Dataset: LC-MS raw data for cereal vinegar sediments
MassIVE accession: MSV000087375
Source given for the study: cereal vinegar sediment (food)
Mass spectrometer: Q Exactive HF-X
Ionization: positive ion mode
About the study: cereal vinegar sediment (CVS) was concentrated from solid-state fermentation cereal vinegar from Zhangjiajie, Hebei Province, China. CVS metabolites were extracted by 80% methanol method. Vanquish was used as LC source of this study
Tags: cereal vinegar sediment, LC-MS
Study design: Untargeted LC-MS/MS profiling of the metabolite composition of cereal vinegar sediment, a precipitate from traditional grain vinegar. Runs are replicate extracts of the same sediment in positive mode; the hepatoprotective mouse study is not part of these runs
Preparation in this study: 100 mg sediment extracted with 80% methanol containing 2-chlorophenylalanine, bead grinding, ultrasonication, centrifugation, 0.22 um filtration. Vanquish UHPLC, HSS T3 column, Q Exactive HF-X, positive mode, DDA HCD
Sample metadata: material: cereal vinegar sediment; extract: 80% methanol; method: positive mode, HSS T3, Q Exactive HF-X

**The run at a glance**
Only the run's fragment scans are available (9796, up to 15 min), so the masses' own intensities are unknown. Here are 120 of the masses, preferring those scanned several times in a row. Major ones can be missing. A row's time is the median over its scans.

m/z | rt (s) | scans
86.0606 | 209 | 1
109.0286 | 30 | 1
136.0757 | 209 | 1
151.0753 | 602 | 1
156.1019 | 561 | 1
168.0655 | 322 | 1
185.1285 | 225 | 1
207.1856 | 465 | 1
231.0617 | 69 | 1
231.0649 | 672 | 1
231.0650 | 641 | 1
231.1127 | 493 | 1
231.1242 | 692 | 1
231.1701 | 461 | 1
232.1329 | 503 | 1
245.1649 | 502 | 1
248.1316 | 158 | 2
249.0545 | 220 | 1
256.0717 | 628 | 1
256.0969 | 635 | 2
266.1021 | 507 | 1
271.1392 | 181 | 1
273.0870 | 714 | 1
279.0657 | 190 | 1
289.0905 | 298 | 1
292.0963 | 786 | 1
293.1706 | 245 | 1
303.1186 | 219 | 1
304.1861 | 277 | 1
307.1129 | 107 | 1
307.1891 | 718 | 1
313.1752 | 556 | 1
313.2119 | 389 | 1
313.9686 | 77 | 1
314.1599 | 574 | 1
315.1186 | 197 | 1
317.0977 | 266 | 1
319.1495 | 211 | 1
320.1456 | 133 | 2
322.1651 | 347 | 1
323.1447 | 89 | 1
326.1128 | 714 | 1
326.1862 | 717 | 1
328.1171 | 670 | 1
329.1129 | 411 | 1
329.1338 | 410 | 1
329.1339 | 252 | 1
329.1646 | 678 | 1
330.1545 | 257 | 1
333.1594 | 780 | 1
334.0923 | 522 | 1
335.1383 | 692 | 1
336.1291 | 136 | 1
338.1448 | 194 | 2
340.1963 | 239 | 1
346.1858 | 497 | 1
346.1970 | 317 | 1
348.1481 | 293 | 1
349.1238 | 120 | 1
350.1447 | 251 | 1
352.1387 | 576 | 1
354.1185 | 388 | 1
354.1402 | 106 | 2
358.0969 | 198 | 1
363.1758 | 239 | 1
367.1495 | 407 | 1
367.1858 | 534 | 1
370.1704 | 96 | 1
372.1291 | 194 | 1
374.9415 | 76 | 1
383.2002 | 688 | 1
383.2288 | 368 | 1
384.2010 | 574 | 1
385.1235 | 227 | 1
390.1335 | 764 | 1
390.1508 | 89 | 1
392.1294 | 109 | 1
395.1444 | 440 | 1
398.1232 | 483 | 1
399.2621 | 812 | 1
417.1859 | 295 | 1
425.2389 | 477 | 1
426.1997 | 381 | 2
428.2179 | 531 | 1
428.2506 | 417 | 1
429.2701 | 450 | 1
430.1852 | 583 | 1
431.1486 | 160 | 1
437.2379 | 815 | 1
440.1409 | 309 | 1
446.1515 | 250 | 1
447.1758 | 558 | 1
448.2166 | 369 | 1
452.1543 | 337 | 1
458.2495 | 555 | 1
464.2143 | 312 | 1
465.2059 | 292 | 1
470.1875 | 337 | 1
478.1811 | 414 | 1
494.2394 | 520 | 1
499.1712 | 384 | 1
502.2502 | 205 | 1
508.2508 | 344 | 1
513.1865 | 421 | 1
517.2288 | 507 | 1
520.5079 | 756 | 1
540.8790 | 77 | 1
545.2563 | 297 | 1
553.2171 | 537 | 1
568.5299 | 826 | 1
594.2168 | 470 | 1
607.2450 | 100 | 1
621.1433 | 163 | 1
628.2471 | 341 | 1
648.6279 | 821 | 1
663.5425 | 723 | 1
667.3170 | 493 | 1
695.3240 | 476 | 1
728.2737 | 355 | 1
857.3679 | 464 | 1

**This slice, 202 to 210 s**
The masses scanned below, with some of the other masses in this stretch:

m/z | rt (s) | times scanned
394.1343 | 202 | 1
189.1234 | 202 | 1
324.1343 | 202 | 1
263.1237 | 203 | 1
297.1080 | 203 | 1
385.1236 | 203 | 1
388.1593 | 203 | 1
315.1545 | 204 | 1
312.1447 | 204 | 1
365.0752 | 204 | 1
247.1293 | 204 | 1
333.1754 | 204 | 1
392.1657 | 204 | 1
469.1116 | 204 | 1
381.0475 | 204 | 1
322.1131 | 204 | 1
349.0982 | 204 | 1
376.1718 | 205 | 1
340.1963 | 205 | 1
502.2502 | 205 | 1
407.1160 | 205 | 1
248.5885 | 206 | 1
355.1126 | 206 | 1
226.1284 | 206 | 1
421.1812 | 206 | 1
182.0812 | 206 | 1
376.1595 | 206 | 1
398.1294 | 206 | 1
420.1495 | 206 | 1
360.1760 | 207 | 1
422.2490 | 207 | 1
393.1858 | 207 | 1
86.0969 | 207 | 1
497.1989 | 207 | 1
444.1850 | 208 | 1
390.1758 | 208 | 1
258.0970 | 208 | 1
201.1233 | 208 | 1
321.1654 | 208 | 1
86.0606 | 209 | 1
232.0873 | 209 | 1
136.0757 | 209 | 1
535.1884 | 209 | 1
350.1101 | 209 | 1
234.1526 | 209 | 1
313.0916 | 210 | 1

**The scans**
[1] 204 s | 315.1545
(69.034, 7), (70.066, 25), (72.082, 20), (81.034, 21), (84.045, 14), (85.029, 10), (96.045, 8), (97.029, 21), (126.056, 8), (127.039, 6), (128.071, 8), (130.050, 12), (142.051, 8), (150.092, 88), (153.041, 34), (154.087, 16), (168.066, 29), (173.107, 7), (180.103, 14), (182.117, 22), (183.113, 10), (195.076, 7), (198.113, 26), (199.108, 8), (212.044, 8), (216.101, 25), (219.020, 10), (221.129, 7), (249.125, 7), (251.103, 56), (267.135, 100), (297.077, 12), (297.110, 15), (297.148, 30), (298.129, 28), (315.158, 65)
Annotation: Best ion formula, uncertain: C14H23N2O6+.
Peaks:
- m/z 315.158 precursor
- m/z 298.129 C14H20NO6+ (NH3 lost)
- m/z 267.135 C13H19N2O4+ (CH4O2 lost)
- m/z 251.103 C12H15N2O4+
- m/z 249.125 C13H17N2O3+
- m/z 221.129 C12H17N2O2+ (C2H6O4 lost)
- m/z 199.108 C9H15N2O3+
- m/z 198.113 C10H16NO3+
- m/z 183.113 C9H15N2O2+
- m/z 180.103 C10H14NO2+
- m/z 168.066 C8H10NO3+
- m/z 154.087 C8H12NO2+
- m/z 150.092 C9H12NO+
- m/z 142.051 C6H8NO3+
- m/z 130.050 C5H8NO3+
- m/z 128.071 C6H10NO2+
- m/z 127.039 C6H7O3+
- m/z 126.056 C6H8NO2+
- m/z 97.029 C5H5O2+
- m/z 96.045 C5H6NO+
- m/z 85.029 C4H5O2+
- m/z 84.045 C4H6NO+
- m/z 81.034 C5H5O+
- m/z 72.082 C4H10N+
- m/z 70.066 C4H8N+
- m/z 69.034 C4H5O+

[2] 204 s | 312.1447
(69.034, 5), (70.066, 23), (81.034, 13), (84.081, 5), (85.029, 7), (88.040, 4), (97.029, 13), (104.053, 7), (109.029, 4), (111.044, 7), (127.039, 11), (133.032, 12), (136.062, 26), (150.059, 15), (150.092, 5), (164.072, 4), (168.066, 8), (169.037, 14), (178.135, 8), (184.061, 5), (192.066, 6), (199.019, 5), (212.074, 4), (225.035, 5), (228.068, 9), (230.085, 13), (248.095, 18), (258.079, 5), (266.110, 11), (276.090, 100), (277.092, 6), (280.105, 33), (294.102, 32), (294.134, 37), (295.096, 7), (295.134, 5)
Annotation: Low-mass fragments fit 168.066 C8H10NO3+, 150.092 C9H12NO+, 136.062 C5H6N5+, 127.039 C6H7O3+, 111.044 C6H7O2+, 97.029 C5H5O2+, 85.029 C4H5O2+, 81.034 C5H5O+, 70.066 C4H8N+.

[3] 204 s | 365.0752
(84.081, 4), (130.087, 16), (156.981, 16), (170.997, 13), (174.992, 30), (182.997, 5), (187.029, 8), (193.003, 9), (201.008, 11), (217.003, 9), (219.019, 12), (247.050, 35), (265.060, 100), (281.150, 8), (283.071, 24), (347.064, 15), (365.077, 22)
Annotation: Neutral losses: C6H10O4 to 219.019. Low-mass fragments fit 130.087 C6H12NO2+.

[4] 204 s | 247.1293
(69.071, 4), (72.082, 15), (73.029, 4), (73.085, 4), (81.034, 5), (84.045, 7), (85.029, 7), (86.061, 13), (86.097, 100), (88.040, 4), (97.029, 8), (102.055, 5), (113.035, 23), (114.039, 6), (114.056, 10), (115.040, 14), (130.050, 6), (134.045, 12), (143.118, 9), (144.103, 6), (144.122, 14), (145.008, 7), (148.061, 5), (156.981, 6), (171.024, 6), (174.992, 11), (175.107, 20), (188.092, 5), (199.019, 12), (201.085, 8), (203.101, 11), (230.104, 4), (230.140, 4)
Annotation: Best ion formula, uncertain: C10H19N2O5+. Class: Carboxylic acids and derivatives.
Peaks:
- m/z 230.104 C10H16NO5+ (NH3 lost)
- m/z 188.092 C8H14NO4+ (C2H5NO lost)
- m/z 148.061 C5H10NO4+ (C5H9NO lost)
- m/z 144.103 C7H14NO2+
- m/z 143.118 C7H15N2O+
- m/z 134.045 C4H8NO4+
- m/z 130.050 C5H8NO3+
- m/z 115.040 C5H7O3+
- m/z 114.056 C5H8NO2+
- m/z 113.035 C4H5N2O2+
- m/z 102.055 C4H8NO2+
- m/z 97.029 C5H5O2+
- m/z 88.040 C3H6NO2+
- m/z 86.097 C5H12N+
- m/z 86.061 C4H8NO+
- m/z 85.029 C4H5O2+
- m/z 84.045 C4H6NO+
- m/z 81.034 C5H5O+
- m/z 73.029 C3H5O2+
- m/z 72.082 C4H10N+
- m/z 69.071 C5H9+
Ranked candidates for C10H18N2O5 [M+H]+:
- Ile-Asp, CCC(C)C(N)C(=O)NC(CC(=O)O)C(=O)O (0.13)
- Leu-Asp, CC(C)CC(N)C(=O)NC(CC(=O)O)C(=O)O (0.06)
- something else (0.81)

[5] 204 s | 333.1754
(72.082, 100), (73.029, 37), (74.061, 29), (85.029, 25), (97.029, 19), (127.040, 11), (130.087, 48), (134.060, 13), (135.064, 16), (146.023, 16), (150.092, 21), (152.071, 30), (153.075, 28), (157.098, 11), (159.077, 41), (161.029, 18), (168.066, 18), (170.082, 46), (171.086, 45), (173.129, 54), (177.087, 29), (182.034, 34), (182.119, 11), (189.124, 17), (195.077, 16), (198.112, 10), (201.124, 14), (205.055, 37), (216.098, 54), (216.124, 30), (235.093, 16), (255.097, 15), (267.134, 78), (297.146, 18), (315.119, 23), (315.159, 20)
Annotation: Low-mass fragments fit 173.129 C8H17N2O2+, 159.077 C6H11N2O3+, 152.071 C8H10NO2+, 150.092 C9H12NO+, 130.087 C6H12NO2+, 127.040 C6H7O3+, 97.029 C5H5O2+, 85.029 C4H5O2+, 74.061 C3H8NO+, 73.029 C3H5O2+, 72.082 C4H10N+.

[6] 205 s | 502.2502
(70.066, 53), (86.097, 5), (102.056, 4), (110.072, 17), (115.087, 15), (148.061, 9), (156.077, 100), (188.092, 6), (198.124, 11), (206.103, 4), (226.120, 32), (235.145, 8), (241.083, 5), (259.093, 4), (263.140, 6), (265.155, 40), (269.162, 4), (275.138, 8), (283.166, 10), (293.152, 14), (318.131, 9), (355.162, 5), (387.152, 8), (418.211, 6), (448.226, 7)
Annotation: Likely formula C21H35N5O9 ([M+H]+, ion C21H36N5O9+).
Peaks:
- m/z 418.211 C20H28N5O5+
- m/z 387.152 C15H23N4O8+
- m/z 355.162 C15H23N4O6+
- m/z 318.131 C12H20N3O7+
- m/z 293.152 C15H21N2O4+
- m/z 283.166 C14H23N2O4+
- m/z 265.155 C14H21N2O3+
- m/z 263.140 C14H19N2O3+
- m/z 241.083 C10H13N2O5+
- m/z 235.145 C13H19N2O2+
- m/z 226.120 C10H16N3O3+
- m/z 206.103 C8H16NO5+
- m/z 198.124 C9H16N3O2+
- m/z 188.092 C8H14NO4+
- m/z 156.077 C6H10N3O2+
- m/z 148.061 C5H10NO4+
- m/z 115.087 C5H11N2O+
- m/z 110.072 C5H8N3+
- m/z 102.056 C4H8NO2+
- m/z 86.097 C5H12N+
- m/z 70.066 C4H8N+

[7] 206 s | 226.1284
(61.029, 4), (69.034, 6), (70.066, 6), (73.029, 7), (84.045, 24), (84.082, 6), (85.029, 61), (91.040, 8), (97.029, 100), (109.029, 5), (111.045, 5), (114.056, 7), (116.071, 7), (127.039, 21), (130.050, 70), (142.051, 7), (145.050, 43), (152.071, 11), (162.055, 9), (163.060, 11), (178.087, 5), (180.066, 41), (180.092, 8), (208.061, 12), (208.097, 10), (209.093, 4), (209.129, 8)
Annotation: Ion formula C8H20NO6+; adduct and structure open.
Peaks:
- m/z 163.060 C6H11O5+
- m/z 145.050 C6H9O4+
- m/z 127.039 C6H7O3+
- m/z 111.045 C6H7O2+
- m/z 109.029 C6H5O2+
- m/z 97.029 C5H5O2+
- m/z 91.040 C3H7O3+
- m/z 85.029 C4H5O2+
- m/z 73.029 C3H5O2+
- m/z 69.034 C4H5O+
- m/z 61.029 C2H5O2+

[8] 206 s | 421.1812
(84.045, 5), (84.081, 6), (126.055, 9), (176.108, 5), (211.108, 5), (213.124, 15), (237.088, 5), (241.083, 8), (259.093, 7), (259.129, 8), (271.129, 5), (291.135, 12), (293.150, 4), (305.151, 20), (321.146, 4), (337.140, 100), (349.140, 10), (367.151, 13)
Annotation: Likely formula C17H28N2O10 ([M+H]+, ion C17H29N2O10+).
Peaks:
- m/z 367.151 C17H23N2O7+ (3 H2O lost)
- m/z 349.140 C17H21N2O6+
- m/z 337.140 C16H21N2O6+
- m/z 321.146 C16H21N2O5+
- m/z 305.151 C16H21N2O4+
- m/z 293.150 C15H21N2O4+
- m/z 291.135 C15H19N2O4+
- m/z 259.129 C11H19N2O5+
- m/z 259.093 C10H15N2O6+
- m/z 241.083 C10H13N2O5+
- m/z 213.124 C10H17N2O3+
- m/z 211.108 C10H15N2O3+
- m/z 176.108 C11H14NO+
- m/z 126.055 C6H8NO2+
- m/z 84.081 C5H10N+
- m/z 84.045 C4H6NO+

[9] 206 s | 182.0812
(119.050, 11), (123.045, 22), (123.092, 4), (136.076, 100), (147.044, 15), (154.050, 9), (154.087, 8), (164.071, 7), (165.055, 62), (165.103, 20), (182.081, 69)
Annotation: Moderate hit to Tyrosine, NC(Cc1ccc(O)cc1)C(=O)O; C9H11NO3 as [M+H]+. The formula is firmer than the structure. (Organic acids and derivatives > Carboxylic acids and derivatives).
Peaks:
- m/z 182.081 precursor
- m/z 165.055 C9H9O3+ (NH3 lost)
- m/z 147.044 C9H7O2+ (H2O + NH3 lost)
- m/z 136.076 C8H10NO+ (CH2O2 lost)
- m/z 123.045 C7H7O2+ (C2H5NO lost)
- m/z 119.050 C8H7O+ (CH5NO2 lost)

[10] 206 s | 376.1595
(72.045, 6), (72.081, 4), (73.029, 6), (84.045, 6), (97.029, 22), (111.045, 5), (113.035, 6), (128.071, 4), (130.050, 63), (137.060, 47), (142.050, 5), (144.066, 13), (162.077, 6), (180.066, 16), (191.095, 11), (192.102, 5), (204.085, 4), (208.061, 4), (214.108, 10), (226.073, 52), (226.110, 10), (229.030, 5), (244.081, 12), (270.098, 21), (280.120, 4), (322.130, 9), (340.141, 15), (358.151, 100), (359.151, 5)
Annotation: Ion formula C16H26NO9+; adduct and structure open.
Peaks:
- m/z 358.151 C16H24NO8+ (H2O lost)
- m/z 340.141 C16H22NO7+ (2 H2O lost)
- m/z 322.130 C16H20NO6+ (3 H2O lost)
- m/z 280.120 C14H18NO5+
- m/z 270.098 C12H16NO6+
- m/z 226.073 C10H12NO5+
- m/z 214.108 C10H16NO4+
- m/z 192.102 C11H14NO2+
- m/z 191.095 C11H13NO2+•
- m/z 180.066 C9H10NO3+
- m/z 162.077 C6H12NO4+
- m/z 144.066 C6H10NO3+
- m/z 142.050 C6H8NO3+
- m/z 137.060 C8H9O2+
- m/z 130.050 C5H8NO3+
- m/z 128.071 C6H10NO2+
- m/z 111.045 C6H7O2+
- m/z 97.029 C5H5O2+
- m/z 84.045 C4H6NO+
- m/z 73.029 C3H5O2+
- m/z 72.081 C4H10N+
- m/z 72.045 C3H6NO+

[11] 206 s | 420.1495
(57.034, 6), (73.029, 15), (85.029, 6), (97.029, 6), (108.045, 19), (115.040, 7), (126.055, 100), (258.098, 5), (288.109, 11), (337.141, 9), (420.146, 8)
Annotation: Likely formula C17H25NO11 ([M+H]+, ion C17H26NO11+).
Peaks:
- m/z 288.109 C12H18NO7+
- m/z 258.098 C11H16NO6+
- m/z 126.055 C6H8NO2+
- m/z 115.040 C5H7O3+
- m/z 108.045 C6H6NO+
- m/z 97.029 C5H5O2+
- m/z 85.029 C4H5O2+
- m/z 73.029 C3H5O2+
- m/z 57.034 C3H5O+

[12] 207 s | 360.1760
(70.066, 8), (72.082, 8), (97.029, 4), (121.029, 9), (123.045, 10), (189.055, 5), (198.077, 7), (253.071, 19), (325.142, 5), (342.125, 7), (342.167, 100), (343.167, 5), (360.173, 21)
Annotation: Formula only (level 4): C15H25N3O7, [M+H]+.
Peaks:
- m/z 342.167 C15H24N3O6+ (H2O lost)
- m/z 325.142 C15H21N2O6+ (H2O + NH3 lost)
- m/z 253.071 C12H13O6+
- m/z 198.077 C9H12NO4+
- m/z 189.055 C11H9O3+
- m/z 123.045 C7H7O2+
- m/z 121.029 C7H5O2+
- m/z 97.029 C5H5O2+
- m/z 72.082 C4H10N+
- m/z 70.066 C4H8N+

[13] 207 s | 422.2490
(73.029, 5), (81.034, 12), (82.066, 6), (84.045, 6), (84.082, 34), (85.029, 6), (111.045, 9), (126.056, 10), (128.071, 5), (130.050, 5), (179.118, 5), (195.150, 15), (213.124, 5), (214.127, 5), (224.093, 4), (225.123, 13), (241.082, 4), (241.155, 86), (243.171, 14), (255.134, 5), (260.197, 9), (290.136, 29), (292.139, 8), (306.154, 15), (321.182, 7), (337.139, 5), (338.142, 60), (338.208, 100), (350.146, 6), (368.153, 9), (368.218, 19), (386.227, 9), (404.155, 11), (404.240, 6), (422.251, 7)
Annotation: Likely formula C18H35N3O8 ([M+H]+, ion C18H36N3O8+). Class: Carboxylic acids and derivatives.
Peaks:
- m/z 422.251 precursor
- m/z 404.240 C18H34N3O7+ (H2O lost)
- m/z 321.182 C17H25N2O4+
- m/z 290.136 C11H20N3O6+
- m/z 260.197 C12H26N3O3+
- m/z 243.171 C12H23N2O3+
- m/z 241.155 C12H21N2O3+
- m/z 225.123 C11H17N2O3+
- m/z 224.093 C11H14NO4+
- m/z 213.124 C10H17N2O3+
- m/z 195.150 C11H19N2O+
- m/z 179.118 C10H15N2O+
- m/z 130.050 C5H8NO3+
- m/z 128.071 C6H10NO2+
- m/z 126.056 C6H8NO2+
- m/z 111.045 C6H7O2+
- m/z 85.029 C4H5O2+
- m/z 84.082 C5H10N+
- m/z 84.045 C4H6NO+
- m/z 82.066 C5H8N+
- m/z 81.034 C5H5O+
- m/z 73.029 C3H5O2+

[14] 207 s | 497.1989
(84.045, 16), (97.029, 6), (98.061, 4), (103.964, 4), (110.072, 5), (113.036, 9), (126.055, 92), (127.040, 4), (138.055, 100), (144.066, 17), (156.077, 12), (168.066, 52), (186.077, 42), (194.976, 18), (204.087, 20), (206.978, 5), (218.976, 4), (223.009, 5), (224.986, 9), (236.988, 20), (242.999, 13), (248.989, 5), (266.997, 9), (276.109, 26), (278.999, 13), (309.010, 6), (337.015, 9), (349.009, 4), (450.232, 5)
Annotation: [M+H]+ of C19H32N2O13; probably (NAG)(NAM)-None, CC(=O)NC1C(OC2C(CO)OC(O)C(NC(C)=O)C2OC(C)C(=O)O)OC(CO)C(O)C1O or a near isomer. Class: Organooxygen compounds.
Peaks:
- m/z 309.010 C9H9O12+
- m/z 278.999 C8H7O11+
- m/z 276.109 C11H18NO7+
- m/z 248.989 C7H5O10+
- m/z 236.988 C6H5O10+
- m/z 223.009 C6H7O9+
- m/z 206.978 C5H3O9+
- m/z 204.087 C8H14NO5+
- m/z 186.077 C8H12NO4+
- m/z 168.066 C8H10NO3+
- m/z 144.066 C6H10NO3+
- m/z 138.055 C7H8NO2+
- m/z 127.040 C6H7O3+
- m/z 126.055 C6H8NO2+
- m/z 113.036 C4H5N2O2+
- m/z 98.061 C5H8NO+
- m/z 97.029 C5H5O2+
- m/z 84.045 C4H6NO+
Ranked candidates for C19H32N2O13 [M+H]+:
- (NAG)(NAM)-None, CC(=O)NC1C(OC2C(CO)OC(O)C(NC(C)=O)C2OC(C)C(=O)O)OC(CO)C(O)C1O (0.15)
- beta-MurNAc-(1->4)-GlcpNAc, CC(=O)NC1C(O)OC(CO)C(OC2OC(CO)C(O)C(OC(C)C(=O)O)C2NC(C)=O)C1O (0.15)
- something else (0.70)

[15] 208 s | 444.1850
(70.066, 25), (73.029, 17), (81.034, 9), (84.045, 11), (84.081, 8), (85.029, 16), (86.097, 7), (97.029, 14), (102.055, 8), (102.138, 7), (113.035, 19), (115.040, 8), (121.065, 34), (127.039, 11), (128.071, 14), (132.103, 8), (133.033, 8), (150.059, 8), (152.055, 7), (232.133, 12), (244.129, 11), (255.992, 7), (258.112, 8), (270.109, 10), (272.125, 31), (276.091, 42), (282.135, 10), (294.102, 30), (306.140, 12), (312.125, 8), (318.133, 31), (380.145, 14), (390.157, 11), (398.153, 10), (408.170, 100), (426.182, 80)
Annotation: Low-mass fragments fit 132.103 C6H14NO2+, 128.071 C6H10NO2+, 127.039 C6H7O3+, 121.065 C8H9O+, 115.040 C5H7O3+, 113.035 C4H5N2O2+, 102.055 C4H8NO2+, 97.029 C5H5O2+, 86.097 C5H12N+, 85.029 C4H5O2+, 84.081 C5H10N+, 84.045 C4H6NO+, 81.034 C5H5O+, 73.029 C3H5O2+, 70.066 C4H8N+.

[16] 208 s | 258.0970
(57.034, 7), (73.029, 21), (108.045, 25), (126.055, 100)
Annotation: Likely formula C11H15NO6 ([M+H]+, ion C11H16NO6+).
Peaks:
- m/z 126.055 C6H8NO2+
- m/z 108.045 C6H6NO+
- m/z 73.029 C3H5O2+
- m/z 57.034 C3H5O+

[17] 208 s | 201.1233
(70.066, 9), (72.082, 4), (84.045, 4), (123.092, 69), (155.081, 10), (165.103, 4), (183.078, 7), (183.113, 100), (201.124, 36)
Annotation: Ion formula C9H17N2O3+; adduct and structure open.
Peaks:
- m/z 201.124 precursor
- m/z 183.113 C9H15N2O2+ (H2O lost)
- m/z 165.103 C9H13N2O+ (2 H2O lost)
- m/z 155.081 C7H11N2O2+ (C2H6O lost)
- m/z 123.092 C7H11N2+ (C2H6O3 lost)
- m/z 84.045 C4H6NO+
- m/z 72.082 C4H10N+
- m/z 70.066 C4H8N+

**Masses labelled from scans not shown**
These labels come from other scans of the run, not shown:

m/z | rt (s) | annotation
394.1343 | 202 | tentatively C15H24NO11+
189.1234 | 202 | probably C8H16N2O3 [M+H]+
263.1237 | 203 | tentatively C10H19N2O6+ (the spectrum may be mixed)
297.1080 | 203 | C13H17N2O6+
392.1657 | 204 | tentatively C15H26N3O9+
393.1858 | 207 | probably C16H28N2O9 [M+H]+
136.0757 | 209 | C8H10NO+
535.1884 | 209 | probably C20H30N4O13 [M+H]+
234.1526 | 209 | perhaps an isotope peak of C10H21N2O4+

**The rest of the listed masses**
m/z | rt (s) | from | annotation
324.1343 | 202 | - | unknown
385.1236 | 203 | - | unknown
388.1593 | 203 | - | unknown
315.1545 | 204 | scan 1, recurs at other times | tentatively C14H23N2O6+ (perhaps background, or a peak's tail)
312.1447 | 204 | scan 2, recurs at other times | unknown (perhaps background, or a peak's tail)
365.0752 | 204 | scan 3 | unknown
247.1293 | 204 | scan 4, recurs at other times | tentatively C10H19N2O5+ (perhaps background, or a peak's tail)
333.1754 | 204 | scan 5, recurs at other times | unknown (perhaps background, or a peak's tail)
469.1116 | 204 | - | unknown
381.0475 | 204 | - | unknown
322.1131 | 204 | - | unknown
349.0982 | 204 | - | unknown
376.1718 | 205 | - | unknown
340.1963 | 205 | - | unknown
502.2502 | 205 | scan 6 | probably C21H35N5O9 [M+H]+
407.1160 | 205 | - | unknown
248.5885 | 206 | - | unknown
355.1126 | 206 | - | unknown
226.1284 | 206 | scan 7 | C8H20NO6+
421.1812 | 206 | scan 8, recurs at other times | probably C17H28N2O10 [M+H]+ (perhaps background, or a peak's tail)
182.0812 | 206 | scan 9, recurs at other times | tentatively Tyrosine or an isomer, C9H11NO3 [M+H]+ (perhaps background, or a peak's tail)
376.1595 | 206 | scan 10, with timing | probably [M+H-NH3]+ of the molecule that gives 393.1858 (C16H28N2O9)
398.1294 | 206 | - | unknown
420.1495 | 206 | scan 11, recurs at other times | probably C17H25NO11 [M+H]+ (perhaps background, or a peak's tail)
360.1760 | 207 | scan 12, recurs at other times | probably C15H25N3O7 [M+H]+ (perhaps background, or a peak's tail)
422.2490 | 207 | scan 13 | probably C18H35N3O8 [M+H]+
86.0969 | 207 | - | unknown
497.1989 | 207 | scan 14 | likely (NAG)(NAM)-None or an isomer, C19H32N2O13 [M+H]+
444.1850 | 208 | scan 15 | unknown
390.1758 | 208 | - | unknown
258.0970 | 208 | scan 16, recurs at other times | probably C11H15NO6 [M+H]+ (perhaps background, or a peak's tail)
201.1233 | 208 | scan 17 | C9H17N2O3+
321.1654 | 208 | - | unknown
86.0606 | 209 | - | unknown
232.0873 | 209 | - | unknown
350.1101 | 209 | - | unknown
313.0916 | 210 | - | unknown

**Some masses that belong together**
- At 207 s, 2 masses probably come from one molecule, C16H28N2O9: 393.1858 [M+H]+ and 376.1595 [M+H-NH3]+.